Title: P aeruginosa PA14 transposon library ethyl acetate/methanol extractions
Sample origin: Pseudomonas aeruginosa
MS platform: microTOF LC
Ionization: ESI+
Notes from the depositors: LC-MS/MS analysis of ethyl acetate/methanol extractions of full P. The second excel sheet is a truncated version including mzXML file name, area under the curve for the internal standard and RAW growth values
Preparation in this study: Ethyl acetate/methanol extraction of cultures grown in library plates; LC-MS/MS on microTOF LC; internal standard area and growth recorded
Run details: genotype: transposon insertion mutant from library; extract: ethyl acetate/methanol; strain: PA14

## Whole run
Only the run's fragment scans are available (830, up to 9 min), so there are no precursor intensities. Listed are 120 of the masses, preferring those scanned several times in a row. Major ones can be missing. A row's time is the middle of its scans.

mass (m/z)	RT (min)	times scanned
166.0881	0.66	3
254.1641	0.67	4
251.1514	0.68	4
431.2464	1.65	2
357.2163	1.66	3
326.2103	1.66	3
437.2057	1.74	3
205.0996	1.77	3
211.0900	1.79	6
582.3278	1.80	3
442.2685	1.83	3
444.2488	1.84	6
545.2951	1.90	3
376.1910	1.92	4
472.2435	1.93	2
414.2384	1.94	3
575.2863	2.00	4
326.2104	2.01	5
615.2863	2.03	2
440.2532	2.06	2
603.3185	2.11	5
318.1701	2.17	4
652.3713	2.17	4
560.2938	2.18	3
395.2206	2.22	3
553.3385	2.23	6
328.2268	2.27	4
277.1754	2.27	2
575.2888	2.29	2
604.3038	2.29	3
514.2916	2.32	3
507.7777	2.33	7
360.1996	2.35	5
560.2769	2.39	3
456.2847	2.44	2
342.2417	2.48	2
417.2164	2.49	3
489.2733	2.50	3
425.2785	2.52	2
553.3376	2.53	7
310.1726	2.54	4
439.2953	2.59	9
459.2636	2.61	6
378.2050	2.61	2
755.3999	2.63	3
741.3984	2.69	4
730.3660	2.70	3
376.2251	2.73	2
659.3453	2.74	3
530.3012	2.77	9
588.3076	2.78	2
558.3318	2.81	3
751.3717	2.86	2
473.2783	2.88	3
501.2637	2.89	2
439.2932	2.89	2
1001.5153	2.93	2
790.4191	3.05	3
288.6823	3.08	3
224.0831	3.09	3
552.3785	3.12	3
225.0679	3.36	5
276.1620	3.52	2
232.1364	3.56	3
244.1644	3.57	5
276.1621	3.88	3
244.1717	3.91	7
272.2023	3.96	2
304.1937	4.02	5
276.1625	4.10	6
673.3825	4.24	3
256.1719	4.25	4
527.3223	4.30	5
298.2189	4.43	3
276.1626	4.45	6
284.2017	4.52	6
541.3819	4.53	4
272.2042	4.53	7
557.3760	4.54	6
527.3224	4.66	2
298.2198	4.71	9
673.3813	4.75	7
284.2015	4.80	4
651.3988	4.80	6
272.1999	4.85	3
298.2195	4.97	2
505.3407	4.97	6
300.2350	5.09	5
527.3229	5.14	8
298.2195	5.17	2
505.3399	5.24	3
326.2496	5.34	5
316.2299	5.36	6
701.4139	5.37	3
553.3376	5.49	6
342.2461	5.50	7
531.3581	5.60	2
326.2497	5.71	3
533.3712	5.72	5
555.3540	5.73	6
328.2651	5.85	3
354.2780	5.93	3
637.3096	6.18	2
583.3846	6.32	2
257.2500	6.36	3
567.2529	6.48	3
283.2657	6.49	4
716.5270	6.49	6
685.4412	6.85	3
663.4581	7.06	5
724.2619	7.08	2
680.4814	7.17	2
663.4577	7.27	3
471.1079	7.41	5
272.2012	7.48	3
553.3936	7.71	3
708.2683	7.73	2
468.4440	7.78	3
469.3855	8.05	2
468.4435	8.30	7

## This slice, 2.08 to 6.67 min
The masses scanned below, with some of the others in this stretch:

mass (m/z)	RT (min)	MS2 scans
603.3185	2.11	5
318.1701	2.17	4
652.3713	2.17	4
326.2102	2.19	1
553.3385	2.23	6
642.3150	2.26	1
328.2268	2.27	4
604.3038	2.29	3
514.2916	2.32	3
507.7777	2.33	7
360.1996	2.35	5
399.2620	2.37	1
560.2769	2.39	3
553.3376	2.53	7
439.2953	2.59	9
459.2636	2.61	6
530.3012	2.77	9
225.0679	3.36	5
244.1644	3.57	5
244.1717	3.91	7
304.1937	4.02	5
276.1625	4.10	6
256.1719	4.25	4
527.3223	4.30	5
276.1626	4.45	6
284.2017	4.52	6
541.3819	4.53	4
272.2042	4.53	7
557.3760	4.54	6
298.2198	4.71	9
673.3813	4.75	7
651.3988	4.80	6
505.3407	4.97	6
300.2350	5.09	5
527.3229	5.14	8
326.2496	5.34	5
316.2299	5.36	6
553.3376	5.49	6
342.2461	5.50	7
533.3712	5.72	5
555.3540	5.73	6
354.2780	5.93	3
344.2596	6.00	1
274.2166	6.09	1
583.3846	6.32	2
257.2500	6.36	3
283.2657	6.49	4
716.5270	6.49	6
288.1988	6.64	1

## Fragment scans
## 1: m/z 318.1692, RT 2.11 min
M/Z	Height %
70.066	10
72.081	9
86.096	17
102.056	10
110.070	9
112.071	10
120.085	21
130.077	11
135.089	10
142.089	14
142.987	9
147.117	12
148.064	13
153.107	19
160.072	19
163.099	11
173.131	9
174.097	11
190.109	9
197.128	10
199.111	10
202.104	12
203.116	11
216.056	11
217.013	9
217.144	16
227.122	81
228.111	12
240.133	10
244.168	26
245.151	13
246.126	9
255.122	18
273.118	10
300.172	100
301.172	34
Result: Tentative composition C18H24NO4+. A better scan would help confirm this. Some main peaks are unassigned, so the spectrum may be mixed.

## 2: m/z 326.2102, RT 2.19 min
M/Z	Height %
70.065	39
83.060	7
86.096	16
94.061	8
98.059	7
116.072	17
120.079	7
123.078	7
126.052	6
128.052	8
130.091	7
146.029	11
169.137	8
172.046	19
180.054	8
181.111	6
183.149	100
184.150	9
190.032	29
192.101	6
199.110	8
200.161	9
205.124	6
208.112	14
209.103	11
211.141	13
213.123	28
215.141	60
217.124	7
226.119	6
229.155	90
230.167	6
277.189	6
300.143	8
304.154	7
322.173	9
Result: Tentative composition C16H28N3O4+. Estimated probability 0.56.
Ranked candidates for C16H27N3O4 [M+H]+: Ile-Pro-Pro, CCC(C)C(N)C(=O)N1CCCC1C(=O)N1CCCC1C(=O)O: 22%; Leu-Pro-Pro, CC(C)CC(N)C(=O)N1CCCC1C(=O)N1CCCC1C(=O)O: 9%; Pro-Ile-Pro, CCC(C)C(NC(=O)C1CCCN1)C(=O)N1CCCC1C(=O)O: 6%; Pro-Leu-Pro, CC(C)CC(NC(=O)C1CCCN1)C(=O)N1CCCC1C(=O)O: 6%; Pro-Pro-Ile, CCC(C)C(NC(=O)C1CCCN1C(=O)C1CCCN1)C(=O)O: 4%; something else: 53%
Peaks: 230.167 = C14H20N3+; 229.155 = C11H21N2O3+ (loss of C5H7NO); 226.119 = C10H16N3O3+ (loss of C6H12O); 217.124 = C14H17O2+; 213.123 = C10H17N2O3+ (loss of C6H11NO); 208.112 = C15H14N+; 205.124 = C13H17O2+ (loss of C3H11N3O2); 199.110 = C14H15O+; 192.101 = C11H14NO2+ (loss of C5H14N2O2); 183.149 = C10H19N2O+ (loss of C6H9NO3); 120.079 = C8H10N+; 116.072 = C5H10NO2+; 98.059 = C5H8NO+; 86.096 = C5H12N+; 83.060 = C4H7N2+; 70.065 = C4H8N+

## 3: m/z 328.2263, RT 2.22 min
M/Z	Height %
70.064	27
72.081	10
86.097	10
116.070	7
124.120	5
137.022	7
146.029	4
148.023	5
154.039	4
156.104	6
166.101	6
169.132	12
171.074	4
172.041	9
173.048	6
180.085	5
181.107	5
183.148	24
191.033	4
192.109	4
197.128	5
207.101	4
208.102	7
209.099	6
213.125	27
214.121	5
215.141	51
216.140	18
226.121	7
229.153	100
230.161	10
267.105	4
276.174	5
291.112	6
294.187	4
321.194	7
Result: Likely formula C16H29N3O4 ([M+H]+, ion C16H30N3O4+). A better scan would help confirm this. Estimated probability 0.71.
Ranked candidates for C16H29N3O4 [M+H]+: Ile-Pro-Val, CCC(C)C(N)C(=O)N1CCCC1C(=O)NC(C(=O)O)C(C)C: 24%; CCC(C)C(NC(=O)C1CCCN1C(=O)C(N)C(C)C)C(=O)O: 9%; Leu-Pro-Val, CC(C)CC(N)C(=O)N1CCCC1C(=O)NC(C(=O)O)C(C)C: 6%; Diprotin B, CC(C)CC(NC(=O)C1CCCN1C(=O)C(N)C(C)C)C(=O)O: 4%; something else: 57%
Peaks: 229.153 = C11H21N2O3+ (loss of C5H9NO); 226.121 = C10H16N3O3+ (loss of C6H14O); 216.140 = C14H18NO+; 214.121 = C14H16NO+; 197.128 = C10H17N2O2+ (loss of C6H13NO2); 183.148 = C10H19N2O+ (loss of C6H11NO3); 172.041 = C10H6NO2+; 171.074 = C7H11N2O3+ (loss of C9H19NO); 169.132 = C9H17N2O+ (loss of C7H13NO3); 116.070 = C5H10NO2+; 86.097 = C5H12N+; 72.081 = C4H10N+; 70.064 = C4H8N+

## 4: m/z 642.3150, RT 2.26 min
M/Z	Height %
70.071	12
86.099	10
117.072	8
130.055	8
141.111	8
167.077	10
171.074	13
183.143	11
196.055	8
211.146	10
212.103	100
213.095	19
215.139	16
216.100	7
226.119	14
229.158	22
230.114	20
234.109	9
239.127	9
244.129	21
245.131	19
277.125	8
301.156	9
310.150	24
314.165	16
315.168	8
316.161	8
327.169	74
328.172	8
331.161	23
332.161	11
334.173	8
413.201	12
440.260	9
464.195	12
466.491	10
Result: Likely formula C27H43N7O11 ([M+H]+, ion C27H44N7O11+). A better scan would help confirm this. Estimated probability 0.83.
Peaks: 229.158 = C16H21O+; 226.119 = C10H16N3O3+; 215.139 = C10H19N2O3+; 212.103 = C9H14N3O3+

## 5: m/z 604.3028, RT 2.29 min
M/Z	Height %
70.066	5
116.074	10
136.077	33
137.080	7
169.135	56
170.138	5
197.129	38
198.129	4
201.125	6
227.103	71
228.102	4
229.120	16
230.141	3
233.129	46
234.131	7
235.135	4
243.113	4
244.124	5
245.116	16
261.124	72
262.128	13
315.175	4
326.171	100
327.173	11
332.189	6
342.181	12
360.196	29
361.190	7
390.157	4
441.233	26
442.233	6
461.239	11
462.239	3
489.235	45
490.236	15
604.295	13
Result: Tentatively beta-casochemotide-1, CC(C)C(NC(=O)C1CCCN1C(=O)C(N)Cc1ccc(O)cc1)C(=O)NC(CCC(=O)O)C(=O)N1CCCC1C(=O)O or a related isomer (C29H41N5O9, [M+H]+). A better scan would help confirm this. Estimated probability 0.51.
Ranked candidates for C29H41N5O9 [M+H]+: beta-casochemotide-1, CC(C)C(NC(=O)C1CCCN1C(=O)C(N)Cc1ccc(O)cc1)C(=O)NC(CCC(=O)O)C(=O)N1CCCC1C(=O)O: 37%; something else: 63%
Peaks: 604.295 = C29H42N5O9+ precursor; 489.235 = C24H33N4O7+ (loss of C5H9NO2); 261.124 = C14H17N2O3+; 244.124 = C5H18N5O6+; 233.129 = C13H17N2O2+; 228.102 = C14H14NO2+; 227.103 = C10H15N2O4+; 201.125 = C9H17N2O3+; 197.129 = C10H17N2O2+; 169.135 = C9H17N2O+; 136.077 = C8H10NO+; 70.066 = C4H8N+

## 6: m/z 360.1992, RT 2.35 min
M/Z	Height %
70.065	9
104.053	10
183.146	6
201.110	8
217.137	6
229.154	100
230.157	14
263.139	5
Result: Tentative composition C16H30N3O4S+. A better scan would help confirm this. Estimated probability 0.66.
Ranked candidates for C16H29N3O4S [M+H]+: Met-Pro-Ile, CCC(C)C(NC(=O)C1CCCN1C(=O)C(N)CCSC)C(=O)O: 24%; Met-Pro-Leu, CSCCC(N)C(=O)N1CCCC1C(=O)NC(CC(C)C)C(=O)O: 7%; CSCCC(N)C(=O)N1CCC(C(=O)NC(C(=O)O)C(C)C)CC1: 3%; something else: 66%
Peaks: 229.154 = C11H21N2O3+ (loss of C5H9NOS); 217.137 = C10H21N2OS+ (loss of C6H9NO3); 104.053 = C4H10NS+; 70.065 = C4H8N+

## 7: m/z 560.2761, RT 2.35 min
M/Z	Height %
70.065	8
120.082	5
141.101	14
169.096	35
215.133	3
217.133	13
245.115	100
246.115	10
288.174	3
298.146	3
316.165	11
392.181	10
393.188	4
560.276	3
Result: [M+H]+ of C27H37N5O8; probably CC(N)C(=O)N1CCCC1C(=O)NC(Cc1ccccc1)C(=O)N1CCCC1C(=O)NC(CCC(=O)O)C(=O)O or a near isomer. Estimated probability 0.76.
Peaks: 560.276 = C27H38N5O8+ precursor; 316.165 = C17H22N3O3+; 217.133 = C13H17N2O+; 141.101 = C7H13N2O+; 120.082 = C8H10N+; 70.065 = C4H8N+

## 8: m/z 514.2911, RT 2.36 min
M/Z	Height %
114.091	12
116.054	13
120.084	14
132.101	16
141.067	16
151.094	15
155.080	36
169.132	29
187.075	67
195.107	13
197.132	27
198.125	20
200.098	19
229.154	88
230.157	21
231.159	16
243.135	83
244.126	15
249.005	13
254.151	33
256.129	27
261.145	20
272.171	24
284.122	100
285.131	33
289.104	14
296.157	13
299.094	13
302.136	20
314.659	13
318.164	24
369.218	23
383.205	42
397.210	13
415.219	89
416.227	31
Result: Likely formula C23H39N5O8 ([M+H]+, ion C23H40N5O8+). A better scan would help confirm this. Estimated probability 0.89.
Peaks: 415.219 = C18H31N4O7+ (loss of C5H9NO); 397.210 = C18H29N4O6+ (loss of C5H11NO2); 369.218 = C22H29N2O3+; 302.136 = C12H20N3O6+; 289.104 = C11H17N2O7+; 272.171 = C11H22N5O3+; 261.145 = C11H21N2O5+; 256.129 = C11H18N3O4+; 254.151 = C12H20N3O3+; 244.126 = C5H18N5O6+; 229.154 = C11H21N2O3+; 197.132 = C15H17+; 195.107 = C5H15N4O4+; 187.075 = C12H11O2+; 141.067 = C6H9N2O2+; 132.101 = C6H14NO2+; 114.091 = C6H12NO+

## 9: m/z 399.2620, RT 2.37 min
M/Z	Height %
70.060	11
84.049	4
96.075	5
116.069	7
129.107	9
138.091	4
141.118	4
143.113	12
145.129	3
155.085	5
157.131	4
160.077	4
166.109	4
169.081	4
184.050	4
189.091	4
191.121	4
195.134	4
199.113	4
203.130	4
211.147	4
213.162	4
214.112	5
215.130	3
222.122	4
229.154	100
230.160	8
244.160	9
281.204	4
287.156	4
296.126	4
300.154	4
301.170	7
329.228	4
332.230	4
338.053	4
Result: Likely formula C19H34N4O5 ([M+H]+, ion C19H35N4O5+). A better scan would help confirm this. Estimated probability 0.81.
Ranked candidates for C19H34N4O5 [M+H]+: CCC(C)C(NC(=O)C1CCCN1C(=O)C(NC(=O)C(C)N)C(C)C)C(=O)O: 17%; something else: 83%
Peaks: 229.154 = C11H21N2O3+ (loss of C8H14N2O2); 199.113 = C14H15O+; 184.050 = C10H6N3O+; 155.085 = C12H11+

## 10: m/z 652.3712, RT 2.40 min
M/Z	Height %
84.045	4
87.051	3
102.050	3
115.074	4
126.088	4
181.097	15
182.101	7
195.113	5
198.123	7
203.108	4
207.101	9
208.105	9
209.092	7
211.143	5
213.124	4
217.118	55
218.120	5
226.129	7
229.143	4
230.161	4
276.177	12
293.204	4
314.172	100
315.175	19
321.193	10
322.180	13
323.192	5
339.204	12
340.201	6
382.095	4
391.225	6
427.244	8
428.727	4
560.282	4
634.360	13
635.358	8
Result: Likely formula C30H49N7O9 ([M+H]+, ion C30H50N7O9+). Estimated probability 0.86.
Ranked candidates for C30H49N7O9 [M+H]+: CC(C)CC(NC(=O)C1CCCN1C(=O)C(N)CCC(N)=O)C(=O)N1CCCC1C(=O)N1CCCC1C(=O)NC(C(=O)O)C(C)O (in silico): 13%; something else: 87%
Peaks: 634.360 = C30H48N7O8+ (loss of H2O); 323.192 = C12H27N4O6+; 230.161 = C9H20N5O2+; 211.143 = C11H19N2O2+; 209.092 = C10H13N2O3+; 208.105 = C5H14N5O4+; 203.108 = C13H15O2+; 198.123 = C9H16N3O2+; 195.113 = C10H15N2O2+; 181.097 = C9H13N2O2+

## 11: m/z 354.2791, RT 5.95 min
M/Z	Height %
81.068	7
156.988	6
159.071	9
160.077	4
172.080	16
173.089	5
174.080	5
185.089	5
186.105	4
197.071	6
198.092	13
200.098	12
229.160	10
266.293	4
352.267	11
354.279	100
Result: Tentative composition C24H36NO+. A better scan would help confirm this.

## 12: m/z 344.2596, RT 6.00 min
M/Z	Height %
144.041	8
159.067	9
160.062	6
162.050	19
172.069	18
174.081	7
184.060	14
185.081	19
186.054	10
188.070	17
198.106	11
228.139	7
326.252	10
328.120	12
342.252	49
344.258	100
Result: Tentative composition C22H34NO2+. A better scan would help confirm this.

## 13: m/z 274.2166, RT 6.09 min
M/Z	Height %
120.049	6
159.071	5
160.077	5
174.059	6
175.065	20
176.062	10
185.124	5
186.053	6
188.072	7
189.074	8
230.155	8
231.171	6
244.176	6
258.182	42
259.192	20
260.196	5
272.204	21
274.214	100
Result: Ion formula C18H28NO+; adduct and structure open. A better scan would help confirm this.

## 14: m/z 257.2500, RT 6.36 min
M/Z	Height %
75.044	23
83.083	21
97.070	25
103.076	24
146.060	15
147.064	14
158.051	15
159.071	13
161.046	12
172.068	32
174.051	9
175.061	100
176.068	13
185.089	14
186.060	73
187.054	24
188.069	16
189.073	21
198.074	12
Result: Tentative composition C16H33O2+. A better scan would help confirm this. Some main peaks are unassigned, so the spectrum may be mixed.

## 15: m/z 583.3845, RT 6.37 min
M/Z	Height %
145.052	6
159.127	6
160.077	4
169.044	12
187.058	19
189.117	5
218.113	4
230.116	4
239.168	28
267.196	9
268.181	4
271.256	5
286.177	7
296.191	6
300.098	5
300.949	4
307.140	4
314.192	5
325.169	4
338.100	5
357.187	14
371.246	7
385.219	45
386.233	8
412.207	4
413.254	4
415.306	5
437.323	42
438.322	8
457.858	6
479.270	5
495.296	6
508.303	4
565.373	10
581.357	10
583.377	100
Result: Likely formula C30H56O9 ([M+Na]+, ion C30H56NaO9+). A better scan would help confirm this. Estimated probability 0.91.
Ranked candidates for C30H56O9 [M+Na]+: CCCCCCCCCC(CC(=O)O)OC(=O)CC(CCCCCCCCC)OC1OC(C)C(O)C(O)C1O: 45%; something else: 55%
Peaks: 583.377 = C30H56NaO9+ precursor; 565.373 = C30H54NaO8+ (loss of H2O); 495.296 = C25H44NaO8+ (loss of C5H12O); 437.323 = C24H46NaO5+ (loss of C6H10O4); 371.246 = C20H35O6+

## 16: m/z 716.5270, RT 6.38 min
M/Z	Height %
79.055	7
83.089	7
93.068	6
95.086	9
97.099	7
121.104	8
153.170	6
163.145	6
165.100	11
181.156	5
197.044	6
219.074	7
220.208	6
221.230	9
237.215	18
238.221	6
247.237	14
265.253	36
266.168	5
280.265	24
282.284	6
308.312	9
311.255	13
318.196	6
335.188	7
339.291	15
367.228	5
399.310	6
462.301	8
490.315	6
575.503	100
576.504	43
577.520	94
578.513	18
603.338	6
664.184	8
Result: Likely the lipid PE 34:2 (C39H74NO8P, [M+H]+). Estimated probability 0.74.
Peaks: 578.513 = C36H68NO4+ (loss of C3H7O4P); 577.520 = C37H69O4+ (loss of C2H6NO4P); 575.503 = C37H67O4+ (loss of C2H8NO4P); 399.310 = C23H43O5+; 339.291 = C21H39O3+; 311.255 = C19H35O3+; 280.265 = C18H34NO+; 265.253 = C18H33O+; 220.208 = C15H26N+; 197.044 = C9H9O5+; 95.086 = C7H11+; 93.068 = C7H9+; 79.055 = C6H7+

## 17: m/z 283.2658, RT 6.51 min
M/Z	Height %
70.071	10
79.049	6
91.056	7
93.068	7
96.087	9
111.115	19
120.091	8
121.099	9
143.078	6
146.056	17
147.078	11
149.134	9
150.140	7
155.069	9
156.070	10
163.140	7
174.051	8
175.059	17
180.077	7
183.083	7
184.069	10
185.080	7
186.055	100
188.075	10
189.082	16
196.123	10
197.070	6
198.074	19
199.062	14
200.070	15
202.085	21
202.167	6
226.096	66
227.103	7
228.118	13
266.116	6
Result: Tentative composition C18H35O2+. A better scan would help confirm this. Some main peaks are unassigned, so the spectrum may be mixed.

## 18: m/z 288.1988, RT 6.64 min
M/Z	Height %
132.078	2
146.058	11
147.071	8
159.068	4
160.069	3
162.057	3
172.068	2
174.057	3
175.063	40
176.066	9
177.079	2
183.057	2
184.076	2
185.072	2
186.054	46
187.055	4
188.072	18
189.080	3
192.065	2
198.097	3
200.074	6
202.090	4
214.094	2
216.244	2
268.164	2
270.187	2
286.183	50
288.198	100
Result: Likely calcium adduct ion: CaC17H30N+. Estimated probability 0.56.

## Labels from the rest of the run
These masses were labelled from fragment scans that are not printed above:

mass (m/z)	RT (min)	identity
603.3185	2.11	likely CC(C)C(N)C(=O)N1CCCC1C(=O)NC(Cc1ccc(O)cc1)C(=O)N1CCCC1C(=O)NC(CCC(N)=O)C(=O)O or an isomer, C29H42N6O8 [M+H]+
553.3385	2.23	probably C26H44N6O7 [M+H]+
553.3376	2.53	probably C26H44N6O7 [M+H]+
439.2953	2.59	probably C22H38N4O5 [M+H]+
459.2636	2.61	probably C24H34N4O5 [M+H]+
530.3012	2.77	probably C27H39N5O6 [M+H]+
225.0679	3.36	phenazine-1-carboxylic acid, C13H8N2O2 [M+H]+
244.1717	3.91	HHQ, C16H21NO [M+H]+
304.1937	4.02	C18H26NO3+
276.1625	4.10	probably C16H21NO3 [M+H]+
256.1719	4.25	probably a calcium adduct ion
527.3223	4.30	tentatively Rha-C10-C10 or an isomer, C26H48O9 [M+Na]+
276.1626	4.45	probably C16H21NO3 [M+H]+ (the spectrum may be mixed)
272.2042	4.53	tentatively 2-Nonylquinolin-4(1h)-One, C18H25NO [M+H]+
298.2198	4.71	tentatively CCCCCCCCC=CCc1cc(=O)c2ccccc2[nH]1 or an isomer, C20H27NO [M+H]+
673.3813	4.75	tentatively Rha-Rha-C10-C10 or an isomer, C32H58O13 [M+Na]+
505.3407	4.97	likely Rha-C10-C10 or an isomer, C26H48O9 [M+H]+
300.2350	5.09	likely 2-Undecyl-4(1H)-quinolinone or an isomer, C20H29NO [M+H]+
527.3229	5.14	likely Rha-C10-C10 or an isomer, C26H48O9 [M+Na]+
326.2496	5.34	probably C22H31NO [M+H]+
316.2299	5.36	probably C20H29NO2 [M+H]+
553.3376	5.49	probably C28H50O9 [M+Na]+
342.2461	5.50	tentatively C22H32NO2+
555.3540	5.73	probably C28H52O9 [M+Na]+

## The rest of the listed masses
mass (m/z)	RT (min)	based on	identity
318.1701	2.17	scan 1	tentatively C18H24NO4+ (the spectrum may be mixed)
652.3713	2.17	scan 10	probably C30H49N7O9 [M+H]+
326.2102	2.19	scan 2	tentatively C16H28N3O4+
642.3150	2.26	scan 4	probably C27H43N7O11 [M+H]+
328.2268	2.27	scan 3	probably C16H29N3O4 [M+H]+
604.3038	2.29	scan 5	tentatively beta-casochemotide-1 or an isomer, C29H41N5O9 [M+H]+
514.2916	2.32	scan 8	probably C23H39N5O8 [M+H]+
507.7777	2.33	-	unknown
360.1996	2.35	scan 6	tentatively C16H30N3O4S+
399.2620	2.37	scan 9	probably C19H34N4O5 [M+H]+
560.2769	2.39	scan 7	likely CC(N)C(=O)N1CCCC1C(=O)NC(Cc1ccccc1)C(=O)N1CCCC1C(=O)NC(CCC(=O)O)C(=O)O or an isomer, C27H37N5O8 [M+H]+
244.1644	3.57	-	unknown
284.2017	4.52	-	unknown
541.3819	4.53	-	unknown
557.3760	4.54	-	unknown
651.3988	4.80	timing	probably [M+H]+ of the molecule that gives 673.3813 (tentatively Rha-Rha-C10-C10 or an isomer)
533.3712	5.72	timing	probably [M+H]+ of the molecule that gives 555.3540 (C28H52O9)
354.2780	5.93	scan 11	tentatively C24H36NO+
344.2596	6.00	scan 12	tentatively C22H34NO2+
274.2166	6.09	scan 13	probably C18H28NO+
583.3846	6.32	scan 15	probably C30H56O9 [M+Na]+
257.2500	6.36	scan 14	tentatively C16H33O2+ (the spectrum may be mixed)
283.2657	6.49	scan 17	tentatively C18H35O2+ (the spectrum may be mixed)
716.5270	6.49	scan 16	likely PE 34:2, C39H74NO8P [M+H]+
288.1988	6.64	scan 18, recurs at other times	probably a calcium adduct ion (perhaps background, or a peak's tail)

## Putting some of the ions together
- At 4.75 min, 2 masses probably come from one molecule, tentatively Rha-Rha-C10-C10 or an isomer (C32H58O13): 673.3813 [M+Na]+ and 651.3988 [M+H]+.
- At 5.73 min, 2 masses probably come from one molecule, C28H52O9: 555.3540 [M+Na]+ and 533.3712 [M+H]+.